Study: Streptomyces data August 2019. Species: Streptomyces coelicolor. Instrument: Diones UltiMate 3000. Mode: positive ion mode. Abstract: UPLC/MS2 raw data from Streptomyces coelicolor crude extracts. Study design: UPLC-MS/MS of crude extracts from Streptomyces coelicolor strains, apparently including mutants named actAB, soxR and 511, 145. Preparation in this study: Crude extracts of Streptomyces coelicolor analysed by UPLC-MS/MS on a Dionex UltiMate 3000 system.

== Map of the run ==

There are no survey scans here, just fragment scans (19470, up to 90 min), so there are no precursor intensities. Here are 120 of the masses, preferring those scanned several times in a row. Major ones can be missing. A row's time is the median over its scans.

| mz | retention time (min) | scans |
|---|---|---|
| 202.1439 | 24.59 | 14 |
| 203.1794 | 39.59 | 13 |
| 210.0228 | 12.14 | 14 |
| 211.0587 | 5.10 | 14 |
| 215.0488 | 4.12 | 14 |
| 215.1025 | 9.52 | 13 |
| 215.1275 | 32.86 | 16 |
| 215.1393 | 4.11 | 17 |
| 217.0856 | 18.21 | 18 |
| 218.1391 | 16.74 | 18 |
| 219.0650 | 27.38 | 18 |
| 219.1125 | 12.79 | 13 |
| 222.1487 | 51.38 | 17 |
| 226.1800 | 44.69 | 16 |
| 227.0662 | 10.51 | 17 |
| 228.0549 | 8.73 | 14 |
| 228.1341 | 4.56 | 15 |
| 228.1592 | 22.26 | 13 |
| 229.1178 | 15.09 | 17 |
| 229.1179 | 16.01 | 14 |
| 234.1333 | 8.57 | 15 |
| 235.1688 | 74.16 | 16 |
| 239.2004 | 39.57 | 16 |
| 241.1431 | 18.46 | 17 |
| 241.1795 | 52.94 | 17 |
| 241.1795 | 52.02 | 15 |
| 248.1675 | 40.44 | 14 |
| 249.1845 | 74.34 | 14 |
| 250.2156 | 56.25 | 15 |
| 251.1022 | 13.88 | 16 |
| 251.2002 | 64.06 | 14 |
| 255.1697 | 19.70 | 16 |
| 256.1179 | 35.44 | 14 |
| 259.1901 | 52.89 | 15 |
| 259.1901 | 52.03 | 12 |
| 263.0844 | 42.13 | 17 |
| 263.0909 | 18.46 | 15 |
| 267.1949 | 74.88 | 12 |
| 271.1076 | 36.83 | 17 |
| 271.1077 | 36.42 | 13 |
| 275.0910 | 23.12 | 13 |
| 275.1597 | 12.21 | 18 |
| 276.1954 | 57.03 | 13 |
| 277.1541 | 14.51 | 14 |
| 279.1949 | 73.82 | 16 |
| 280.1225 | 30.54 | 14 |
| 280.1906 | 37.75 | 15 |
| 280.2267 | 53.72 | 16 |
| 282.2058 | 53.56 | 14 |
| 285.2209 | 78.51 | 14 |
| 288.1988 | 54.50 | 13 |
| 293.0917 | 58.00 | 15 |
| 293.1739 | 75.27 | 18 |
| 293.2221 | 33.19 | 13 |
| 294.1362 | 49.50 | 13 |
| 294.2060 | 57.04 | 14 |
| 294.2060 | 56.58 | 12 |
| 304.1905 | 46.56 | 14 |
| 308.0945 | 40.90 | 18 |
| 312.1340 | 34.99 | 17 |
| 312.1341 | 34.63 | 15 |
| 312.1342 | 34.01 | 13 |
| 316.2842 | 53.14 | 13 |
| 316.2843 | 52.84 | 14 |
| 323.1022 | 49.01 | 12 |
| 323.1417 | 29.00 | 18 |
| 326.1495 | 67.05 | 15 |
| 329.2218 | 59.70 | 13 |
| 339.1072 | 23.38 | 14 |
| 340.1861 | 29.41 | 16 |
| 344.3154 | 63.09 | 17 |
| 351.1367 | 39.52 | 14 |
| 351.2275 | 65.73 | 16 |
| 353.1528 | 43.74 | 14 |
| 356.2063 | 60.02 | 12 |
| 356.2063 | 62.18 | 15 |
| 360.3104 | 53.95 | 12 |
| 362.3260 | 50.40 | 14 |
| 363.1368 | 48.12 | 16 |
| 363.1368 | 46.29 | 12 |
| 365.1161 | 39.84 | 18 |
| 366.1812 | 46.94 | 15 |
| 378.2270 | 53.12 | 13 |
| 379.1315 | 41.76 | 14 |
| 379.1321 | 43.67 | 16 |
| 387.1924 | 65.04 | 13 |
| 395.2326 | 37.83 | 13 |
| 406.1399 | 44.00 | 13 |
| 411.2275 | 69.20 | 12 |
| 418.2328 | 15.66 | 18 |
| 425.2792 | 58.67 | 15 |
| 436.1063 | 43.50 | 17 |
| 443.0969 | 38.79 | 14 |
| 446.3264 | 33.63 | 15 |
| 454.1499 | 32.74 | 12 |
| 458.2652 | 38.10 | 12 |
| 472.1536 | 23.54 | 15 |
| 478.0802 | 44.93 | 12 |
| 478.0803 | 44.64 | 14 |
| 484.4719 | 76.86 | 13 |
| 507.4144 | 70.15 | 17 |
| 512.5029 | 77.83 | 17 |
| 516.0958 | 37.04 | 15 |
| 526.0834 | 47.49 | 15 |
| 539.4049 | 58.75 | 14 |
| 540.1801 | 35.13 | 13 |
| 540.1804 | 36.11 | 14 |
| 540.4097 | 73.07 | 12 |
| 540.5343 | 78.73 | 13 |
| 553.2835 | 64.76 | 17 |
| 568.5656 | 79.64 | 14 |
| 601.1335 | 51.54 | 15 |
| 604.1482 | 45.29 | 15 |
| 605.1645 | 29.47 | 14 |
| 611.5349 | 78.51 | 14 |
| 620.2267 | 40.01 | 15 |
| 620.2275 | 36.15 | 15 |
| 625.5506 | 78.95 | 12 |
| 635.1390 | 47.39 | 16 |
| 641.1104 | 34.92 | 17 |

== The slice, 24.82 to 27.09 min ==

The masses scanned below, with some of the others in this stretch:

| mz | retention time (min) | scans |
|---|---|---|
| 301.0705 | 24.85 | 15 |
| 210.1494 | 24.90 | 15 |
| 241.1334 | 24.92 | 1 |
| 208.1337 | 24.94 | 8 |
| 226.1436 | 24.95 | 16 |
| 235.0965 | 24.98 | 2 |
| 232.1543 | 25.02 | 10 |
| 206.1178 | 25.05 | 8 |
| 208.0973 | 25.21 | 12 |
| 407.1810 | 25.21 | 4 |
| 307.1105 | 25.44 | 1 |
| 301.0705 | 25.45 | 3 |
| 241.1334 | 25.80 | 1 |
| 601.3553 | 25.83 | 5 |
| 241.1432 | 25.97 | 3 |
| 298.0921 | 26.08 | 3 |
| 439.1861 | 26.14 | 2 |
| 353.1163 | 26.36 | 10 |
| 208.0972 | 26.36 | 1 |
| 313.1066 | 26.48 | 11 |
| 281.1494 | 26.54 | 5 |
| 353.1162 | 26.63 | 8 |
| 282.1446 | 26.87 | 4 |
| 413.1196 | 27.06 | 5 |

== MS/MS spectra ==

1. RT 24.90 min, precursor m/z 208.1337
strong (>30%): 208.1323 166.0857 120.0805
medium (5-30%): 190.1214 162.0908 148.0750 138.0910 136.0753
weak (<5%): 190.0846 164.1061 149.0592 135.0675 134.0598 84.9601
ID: The ion is C12H18NO2+.
Annotated peaks:
  m/z 208.1323 precursor
  m/z 190.1214 C12H16NO+ (loss of H2O)
  m/z 166.0857 C9H12NO2+ (loss of C3H6)
  m/z 162.0908 C10H12NO+ (loss of C2H6O)
  m/z 148.0750 C9H10NO+ (loss of C3H8O)
  m/z 138.0910 C8H12NO+ (loss of C4H6O)
  m/z 136.0753 C8H10NO+ (loss of C4H8O)
  m/z 120.0805 C8H10N+ (loss of C4H8O2)

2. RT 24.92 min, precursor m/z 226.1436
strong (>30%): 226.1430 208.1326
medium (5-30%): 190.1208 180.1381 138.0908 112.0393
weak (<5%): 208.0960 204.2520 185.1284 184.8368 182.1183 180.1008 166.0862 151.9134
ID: Likely formula C12H19NO3 ([M+H]+, ion C12H20NO3+).
Annotated peaks:
  m/z 226.1430 precursor
  m/z 208.1326 C12H18NO2+ (loss of H2O)
  m/z 190.1208 C12H16NO+ (loss of 2 H2O)
  m/z 180.1381 C11H18NO+ (loss of CH2O2)
  m/z 180.1008 C10H14NO2+ (loss of C2H6O)
  m/z 166.0862 C9H12NO2+ (loss of C3H8O)
  m/z 138.0908 C8H12NO+ (loss of C4H8O2)
  m/z 112.0393 C5H6NO2+

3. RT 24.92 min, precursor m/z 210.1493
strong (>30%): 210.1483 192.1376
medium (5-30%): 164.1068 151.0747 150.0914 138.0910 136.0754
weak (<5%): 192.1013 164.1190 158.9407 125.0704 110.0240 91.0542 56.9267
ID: Likely formula C12H19NO2 ([M+H]+, ion C12H20NO2+).
Annotated peaks:
  m/z 210.1483 precursor
  m/z 192.1376 C12H18NO+ (loss of H2O)
  m/z 164.1068 C10H14NO+ (loss of C2H6O)
  m/z 151.0747 C9H11O2+ (loss of C3H9N)
  m/z 150.0914 C9H12NO+ (loss of C3H8O)
  m/z 138.0910 C8H12NO+ (loss of C4H8O)
  m/z 136.0754 C8H10NO+ (loss of C4H10O)

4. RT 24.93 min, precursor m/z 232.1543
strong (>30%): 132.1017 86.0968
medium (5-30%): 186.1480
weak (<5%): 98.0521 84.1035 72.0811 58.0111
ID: The ion is C11H22NO4+.
Annotated peaks:
  m/z 186.1480 C10H20NO2+ (loss of CH2O2)
  m/z 132.1017 C6H14NO2+
  m/z 86.0968 C5H12N+

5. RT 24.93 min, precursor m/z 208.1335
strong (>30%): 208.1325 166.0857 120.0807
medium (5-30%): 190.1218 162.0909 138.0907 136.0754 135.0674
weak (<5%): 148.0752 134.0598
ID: The ion is C12H18NO2+.
Annotated peaks:
  m/z 208.1325 precursor
  m/z 190.1218 C12H16NO+ (loss of H2O)
  m/z 166.0857 C9H12NO2+ (loss of C3H6)
  m/z 162.0909 C10H12NO+ (loss of C2H6O)
  m/z 148.0752 C9H10NO+ (loss of C3H8O)
  m/z 138.0907 C8H12NO+ (loss of C4H6O)
  m/z 136.0754 C8H10NO+ (loss of C4H8O)
  m/z 120.0807 C8H10N+ (loss of C4H8O2)

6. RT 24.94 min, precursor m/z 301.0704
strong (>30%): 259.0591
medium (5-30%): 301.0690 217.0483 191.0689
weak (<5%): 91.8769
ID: The ion is C16H13O6+.
Annotated peaks:
  m/z 301.0690 precursor
  m/z 259.0591 C14H11O5+ (loss of C2H2O)
  m/z 217.0483 C12H9O4+ (loss of C4H4O2)

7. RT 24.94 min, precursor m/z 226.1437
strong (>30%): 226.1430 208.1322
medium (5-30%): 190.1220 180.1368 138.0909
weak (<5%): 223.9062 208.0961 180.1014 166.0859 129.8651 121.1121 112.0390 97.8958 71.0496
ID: Likely formula C12H19NO3 ([M+H]+, ion C12H20NO3+).
Annotated peaks:
  m/z 226.1430 precursor
  m/z 208.1322 C12H18NO2+ (loss of H2O)
  m/z 190.1220 C12H16NO+ (loss of 2 H2O)
  m/z 180.1368 C11H18NO+ (loss of CH2O2)
  m/z 180.1014 C10H14NO2+ (loss of C2H6O)
  m/z 166.0859 C9H12NO2+ (loss of C3H8O)
  m/z 138.0909 C8H12NO+ (loss of C4H8O2)
  m/z 112.0390 C5H6NO2+
  m/z 71.0496 C4H7O+

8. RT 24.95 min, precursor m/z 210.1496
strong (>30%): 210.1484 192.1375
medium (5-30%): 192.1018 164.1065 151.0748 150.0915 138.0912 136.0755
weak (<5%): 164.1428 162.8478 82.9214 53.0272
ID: Likely formula C12H19NO2 ([M+H]+, ion C12H20NO2+).
Annotated peaks:
  m/z 210.1484 precursor
  m/z 192.1375 C12H18NO+ (loss of H2O)
  m/z 164.1428 C11H18N+ (loss of CH2O2)
  m/z 164.1065 C10H14NO+ (loss of C2H6O)
  m/z 151.0748 C9H11O2+ (loss of C3H9N)
  m/z 150.0915 C9H12NO+ (loss of C3H8O)
  m/z 138.0912 C8H12NO+ (loss of C4H8O)
  m/z 136.0755 C8H10NO+ (loss of C4H10O)

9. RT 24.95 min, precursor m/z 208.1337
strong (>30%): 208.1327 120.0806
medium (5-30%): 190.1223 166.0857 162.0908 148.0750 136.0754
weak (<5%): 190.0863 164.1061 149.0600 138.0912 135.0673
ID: The ion is C12H18NO2+.
Annotated peaks:
  m/z 208.1327 precursor
  m/z 190.1223 C12H16NO+ (loss of H2O)
  m/z 166.0857 C9H12NO2+ (loss of C3H6)
  m/z 164.1061 C10H14NO+ (loss of C2H4O)
  m/z 162.0908 C10H12NO+ (loss of C2H6O)
  m/z 148.0750 C9H10NO+ (loss of C3H8O)
  m/z 138.0912 C8H12NO+ (loss of C4H6O)
  m/z 136.0754 C8H10NO+ (loss of C4H8O)
  m/z 120.0806 C8H10N+ (loss of C4H8O2)

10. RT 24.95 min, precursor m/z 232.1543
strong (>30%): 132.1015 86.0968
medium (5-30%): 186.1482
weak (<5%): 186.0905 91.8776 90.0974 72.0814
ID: The ion is C11H22NO4+.
Annotated peaks:
  m/z 186.1482 C10H20NO2+ (loss of CH2O2)
  m/z 132.1015 C6H14NO2+
  m/z 86.0968 C5H12N+
  m/z 72.0814 C4H10N+

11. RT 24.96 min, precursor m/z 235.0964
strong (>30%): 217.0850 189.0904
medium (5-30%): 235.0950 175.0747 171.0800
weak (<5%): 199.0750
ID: Likely formula C13H14O4 ([M+H]+, ion C13H15O4+).
Annotated peaks:
  m/z 235.0950 precursor
  m/z 217.0850 C13H13O3+ (loss of H2O)
  m/z 199.0750 C13H11O2+ (loss of 2 H2O)
  m/z 189.0904 C12H13O2+ (loss of CH2O2)
  m/z 175.0747 C11H11O2+ (loss of C2H4O2)
  m/z 171.0800 C12H11O+ (loss of CH2O2 + H2O)

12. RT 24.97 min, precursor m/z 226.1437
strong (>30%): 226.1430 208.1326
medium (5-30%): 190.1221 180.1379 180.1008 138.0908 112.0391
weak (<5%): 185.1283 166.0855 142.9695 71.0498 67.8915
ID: Likely formula C12H19NO3 ([M+H]+, ion C12H20NO3+).
Annotated peaks:
  m/z 226.1430 precursor
  m/z 208.1326 C12H18NO2+ (loss of H2O)
  m/z 190.1221 C12H16NO+ (loss of 2 H2O)
  m/z 180.1379 C11H18NO+ (loss of CH2O2)
  m/z 180.1008 C10H14NO2+ (loss of C2H6O)
  m/z 166.0855 C9H12NO2+ (loss of C3H8O)
  m/z 138.0908 C8H12NO+ (loss of C4H8O2)
  m/z 112.0391 C5H6NO2+
  m/z 71.0498 C4H7O+

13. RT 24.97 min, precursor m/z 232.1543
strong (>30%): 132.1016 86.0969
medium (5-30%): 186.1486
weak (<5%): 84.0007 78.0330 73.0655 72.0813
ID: The ion is C11H22NO4+. Class: Carboxylic acids and derivatives.
Annotated peaks:
  m/z 186.1486 C10H20NO2+ (loss of CH2O2)
  m/z 132.1016 C6H14NO2+
  m/z 86.0969 C5H12N+
  m/z 72.0813 C4H10N+

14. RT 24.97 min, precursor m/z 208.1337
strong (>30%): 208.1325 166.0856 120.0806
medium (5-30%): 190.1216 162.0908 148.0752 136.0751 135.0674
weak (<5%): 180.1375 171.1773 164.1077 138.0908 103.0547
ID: The ion is C12H18NO2+.
Annotated peaks:
  m/z 208.1325 precursor
  m/z 190.1216 C12H16NO+ (loss of H2O)
  m/z 166.0856 C9H12NO2+ (loss of C3H6)
  m/z 162.0908 C10H12NO+ (loss of C2H6O)
  m/z 148.0752 C9H10NO+ (loss of C3H8O)
  m/z 138.0908 C8H12NO+ (loss of C4H6O)
  m/z 136.0751 C8H10NO+ (loss of C4H8O)
  m/z 120.0806 C8H10N+ (loss of C4H8O2)

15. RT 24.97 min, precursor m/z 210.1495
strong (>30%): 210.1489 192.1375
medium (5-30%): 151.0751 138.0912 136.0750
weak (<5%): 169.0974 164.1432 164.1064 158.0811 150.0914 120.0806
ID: Likely formula C12H19NO2 ([M+H]+, ion C12H20NO2+).
Annotated peaks:
  m/z 210.1489 precursor
  m/z 192.1375 C12H18NO+ (loss of H2O)
  m/z 151.0751 C9H11O2+ (loss of C3H9N)
  m/z 138.0912 C8H12NO+ (loss of C4H8O)
  m/z 136.0750 C8H10NO+ (loss of C4H10O)

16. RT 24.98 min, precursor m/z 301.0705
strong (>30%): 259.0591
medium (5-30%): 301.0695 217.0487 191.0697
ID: The ion is C16H13O6+.
Annotated peaks:
  m/z 301.0695 precursor
  m/z 259.0591 C14H11O5+ (loss of C2H2O)
  m/z 217.0487 C12H9O4+ (loss of C4H4O2)

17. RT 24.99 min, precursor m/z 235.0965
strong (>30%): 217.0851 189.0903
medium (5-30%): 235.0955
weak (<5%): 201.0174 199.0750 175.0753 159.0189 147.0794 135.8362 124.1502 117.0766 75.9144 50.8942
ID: Likely formula C13H14O4 ([M+H]+, ion C13H15O4+).
Annotated peaks:
  m/z 235.0955 precursor
  m/z 217.0851 C13H13O3+ (loss of H2O)
  m/z 189.0903 C12H13O2+ (loss of CH2O2)

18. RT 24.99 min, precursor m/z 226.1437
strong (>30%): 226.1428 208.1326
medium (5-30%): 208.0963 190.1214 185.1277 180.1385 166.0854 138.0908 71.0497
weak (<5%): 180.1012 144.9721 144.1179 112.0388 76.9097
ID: Likely formula C12H19NO3 ([M+H]+, ion C12H20NO3+).
Annotated peaks:
  m/z 226.1428 precursor
  m/z 208.1326 C12H18NO2+ (loss of H2O)
  m/z 190.1214 C12H16NO+ (loss of 2 H2O)
  m/z 180.1385 C11H18NO+ (loss of CH2O2)
  m/z 180.1012 C10H14NO2+ (loss of C2H6O)
  m/z 166.0854 C9H12NO2+ (loss of C3H8O)
  m/z 138.0908 C8H12NO+ (loss of C4H8O2)
  m/z 112.0388 C5H6NO2+
  m/z 71.0497 C4H7O+

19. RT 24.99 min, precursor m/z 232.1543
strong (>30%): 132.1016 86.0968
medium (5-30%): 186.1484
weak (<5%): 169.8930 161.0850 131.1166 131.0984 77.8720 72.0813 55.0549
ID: The ion is C11H22NO4+. Class: Carboxylic acids and derivatives.
Annotated peaks:
  m/z 186.1484 C10H20NO2+ (loss of CH2O2)
  m/z 132.1016 C6H14NO2+
  m/z 86.0968 C5H12N+
  m/z 72.0813 C4H10N+

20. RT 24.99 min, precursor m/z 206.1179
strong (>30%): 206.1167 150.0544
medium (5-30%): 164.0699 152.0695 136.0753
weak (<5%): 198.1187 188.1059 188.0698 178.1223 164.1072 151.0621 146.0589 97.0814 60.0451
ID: The ion is C12H16NO2+.
Annotated peaks:
  m/z 206.1167 precursor
  m/z 188.1059 C12H14NO+ (loss of H2O)
  m/z 178.1223 C11H16NO+ (loss of CO)
  m/z 164.1072 C10H14NO+ (loss of C2H2O)
  m/z 164.0699 C9H10NO2+ (loss of C3H6)
  m/z 152.0695 C8H10NO2+ (loss of C4H6)
  m/z 151.0621 C8H9NO2+•
  m/z 150.0544 C8H8NO2+ (loss of C4H8)
  m/z 146.0589 C9H8NO+ (loss of C3H8O)
  m/z 136.0753 C8H10NO+ (loss of C4H6O)
  m/z 60.0451 C2H6NO+

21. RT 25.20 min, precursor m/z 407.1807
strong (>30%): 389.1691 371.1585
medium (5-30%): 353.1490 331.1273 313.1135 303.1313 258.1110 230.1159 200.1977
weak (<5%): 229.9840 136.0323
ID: Likely formula C20H26N2O7 ([M+H]+, ion C20H27N2O7+).
Annotated peaks:
  m/z 389.1691 C20H25N2O6+ (loss of H2O)
  m/z 371.1585 C20H23N2O5+ (loss of 2 H2O)
  m/z 353.1490 C20H21N2O4+ (loss of 3 H2O)
  m/z 331.1273 C17H19N2O5+ (loss of C3H8O2)
  m/z 303.1313 C16H19N2O4+
  m/z 258.1110 C15H16NO3+
  m/z 230.1159 C14H16NO2+

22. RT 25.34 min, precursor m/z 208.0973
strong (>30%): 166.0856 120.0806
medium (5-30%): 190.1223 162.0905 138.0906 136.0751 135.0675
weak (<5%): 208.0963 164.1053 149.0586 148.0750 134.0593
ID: Likely N-acetylphenylalanine, CC(=O)NC(Cc1ccccc1)C(=O)O or a close isomer (C11H13NO3, [M+H]+). Class: Carboxylic acids and derivatives.
Chance of each structure for C11H13NO3 [M+H]+:
  N-acetylphenylalanine, CC(=O)NC(Cc1ccccc1)C(=O)O, p=0.45
  something else, p=0.55
Annotated peaks:
  m/z 208.0963 precursor
  m/z 166.0856 C9H12NO2+ (loss of C2H2O)
  m/z 162.0905 C10H12NO+ (loss of CH2O2)
  m/z 138.0906 C8H12NO+ (loss of C3H2O2)
  m/z 136.0751 C8H10NO+ (loss of C3H4O2)
  m/z 120.0806 C8H10N+ (loss of C3H4O3)

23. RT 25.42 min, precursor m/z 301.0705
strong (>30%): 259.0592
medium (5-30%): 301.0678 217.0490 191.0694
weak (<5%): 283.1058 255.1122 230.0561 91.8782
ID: The ion is C16H13O6+. A better scan would help confirm this.
Annotated peaks:
  m/z 301.0678 precursor
  m/z 259.0592 C14H11O5+ (loss of C2H2O)
  m/z 217.0490 C12H9O4+ (loss of C4H4O2)

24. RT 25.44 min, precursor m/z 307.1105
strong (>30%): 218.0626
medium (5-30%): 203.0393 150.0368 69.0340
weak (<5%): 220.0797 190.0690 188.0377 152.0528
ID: Tentative composition C15H19N2O3S+.
Annotated peaks:
  m/z 218.0626 C12H12NOS+ (loss of C3H7NO2)
  m/z 203.0393 C11H9NOS+•
  m/z 152.0528 C8H10NS+
  m/z 150.0368 C8H8NS+
  m/z 69.0340 C4H5O+

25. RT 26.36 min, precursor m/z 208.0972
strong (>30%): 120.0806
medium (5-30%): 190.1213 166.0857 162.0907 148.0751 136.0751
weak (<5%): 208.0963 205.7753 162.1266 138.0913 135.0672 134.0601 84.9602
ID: Likely N-acetylphenylalanine, CC(=O)NC(Cc1ccccc1)C(=O)O or a close isomer (C11H13NO3, [M+H]+). Class: Carboxylic acids and derivatives.
Chance of each structure for C11H13NO3 [M+H]+:
  N-acetylphenylalanine, CC(=O)NC(Cc1ccccc1)C(=O)O, p=0.45
  something else, p=0.55
Annotated peaks:
  m/z 208.0963 precursor
  m/z 166.0857 C9H12NO2+ (loss of C2H2O)
  m/z 162.0907 C10H12NO+ (loss of CH2O2)
  m/z 148.0751 C9H10NO+ (loss of C2H4O2)
  m/z 136.0751 C8H10NO+ (loss of C3H4O2)
  m/z 120.0806 C8H10N+ (loss of C3H4O3)

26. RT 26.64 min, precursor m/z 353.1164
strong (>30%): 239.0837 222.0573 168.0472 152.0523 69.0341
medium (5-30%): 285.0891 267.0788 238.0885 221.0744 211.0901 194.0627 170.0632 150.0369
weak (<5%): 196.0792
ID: Likely formula C16H20N2O5S ([M+H]+, ion C16H21N2O5S+).
Annotated peaks:
  m/z 285.0891 C12H17N2O4S+ (loss of C4H4O)
  m/z 267.0788 C12H15N2O3S+ (loss of C4H6O2)
  m/z 239.0837 C11H15N2O2S+
  m/z 238.0885 C12H16NO2S+
  m/z 222.0573 C11H12NO2S+
  m/z 221.0744 C11H13N2OS+
  m/z 211.0901 C10H15N2OS+
  m/z 194.0627 C10H12NOS+
  m/z 170.0632 C8H12NOS+
  m/z 168.0472 C8H10NOS+
  m/z 152.0523 C8H10NS+
  m/z 150.0369 C8H8NS+
  m/z 69.0341 C4H5O+

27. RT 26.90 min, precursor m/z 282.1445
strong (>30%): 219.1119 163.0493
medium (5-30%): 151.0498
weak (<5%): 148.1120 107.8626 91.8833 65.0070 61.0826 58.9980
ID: Likely formula C13H19N3O4 ([M+H]+, ion C13H20N3O4+). Class: Carboxylic acids and derivatives.
Annotated peaks:
  m/z 219.1119 C12H15N2O2+ (loss of CH5NO2)
  m/z 163.0493 C8H7N2O2+
  m/z 151.0498 C7H7N2O2+

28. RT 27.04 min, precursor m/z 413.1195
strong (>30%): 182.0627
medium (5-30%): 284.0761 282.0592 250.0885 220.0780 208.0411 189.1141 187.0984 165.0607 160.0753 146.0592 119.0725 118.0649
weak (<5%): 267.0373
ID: Tentative composition C18H25N2O5S2+.
Annotated peaks:
  m/z 284.0761 C13H18NO2S2+
  m/z 250.0885 C13H16NO2S+
  m/z 220.0780 C12H14NOS+
  m/z 208.0411 C10H10NO2S+
  m/z 187.0984 C12H13NO+•
  m/z 182.0627 C9H12NOS+
  m/z 160.0753 C10H10NO+
  m/z 146.0592 C9H8NO+
  m/z 118.0649 C8H8N+

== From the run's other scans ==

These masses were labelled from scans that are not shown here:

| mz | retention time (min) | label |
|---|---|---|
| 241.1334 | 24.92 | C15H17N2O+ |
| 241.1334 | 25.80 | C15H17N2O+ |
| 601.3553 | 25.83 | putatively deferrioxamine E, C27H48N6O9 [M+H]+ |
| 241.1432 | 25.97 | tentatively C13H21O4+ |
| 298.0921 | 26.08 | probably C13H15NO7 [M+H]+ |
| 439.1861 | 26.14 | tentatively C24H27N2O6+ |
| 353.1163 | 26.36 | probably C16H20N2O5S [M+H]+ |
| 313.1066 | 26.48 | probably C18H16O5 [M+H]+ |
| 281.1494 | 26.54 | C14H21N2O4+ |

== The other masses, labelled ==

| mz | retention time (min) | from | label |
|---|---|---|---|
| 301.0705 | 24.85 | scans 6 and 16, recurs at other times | C16H13O6+ (perhaps background, or a peak's tail) |
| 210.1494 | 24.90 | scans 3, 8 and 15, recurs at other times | probably C12H19NO2 [M+H]+ (perhaps background, or a peak's tail) |
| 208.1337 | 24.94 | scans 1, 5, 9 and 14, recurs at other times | C12H18NO2+ (perhaps background, or a peak's tail) |
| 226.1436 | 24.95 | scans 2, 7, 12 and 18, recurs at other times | probably C12H19NO3 [M+H]+ (perhaps background, or a peak's tail) |
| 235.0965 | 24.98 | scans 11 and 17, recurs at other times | probably C13H14O4 [M+H]+ (perhaps background, or a peak's tail) |
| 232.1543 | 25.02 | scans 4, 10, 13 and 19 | C11H22NO4+ |
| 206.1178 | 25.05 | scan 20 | C12H16NO2+ |
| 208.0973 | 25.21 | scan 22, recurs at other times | likely N-acetylphenylalanine or an isomer, C11H13NO3 [M+H]+ (perhaps background, or a peak's tail) |
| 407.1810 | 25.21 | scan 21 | probably C20H26N2O7 [M+H]+ |
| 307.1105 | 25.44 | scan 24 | tentatively C15H19N2O3S+ |
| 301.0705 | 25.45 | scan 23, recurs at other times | probably C16H13O6+ (perhaps background, or a peak's tail) |
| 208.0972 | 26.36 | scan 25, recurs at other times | likely N-acetylphenylalanine or an isomer, C11H13NO3 [M+H]+ (perhaps background, or a peak's tail) |
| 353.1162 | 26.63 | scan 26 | probably C16H20N2O5S [M+H]+ |
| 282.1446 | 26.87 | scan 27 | probably C13H19N3O4 [M+H]+ |
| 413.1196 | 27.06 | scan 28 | tentatively C18H25N2O5S2+ |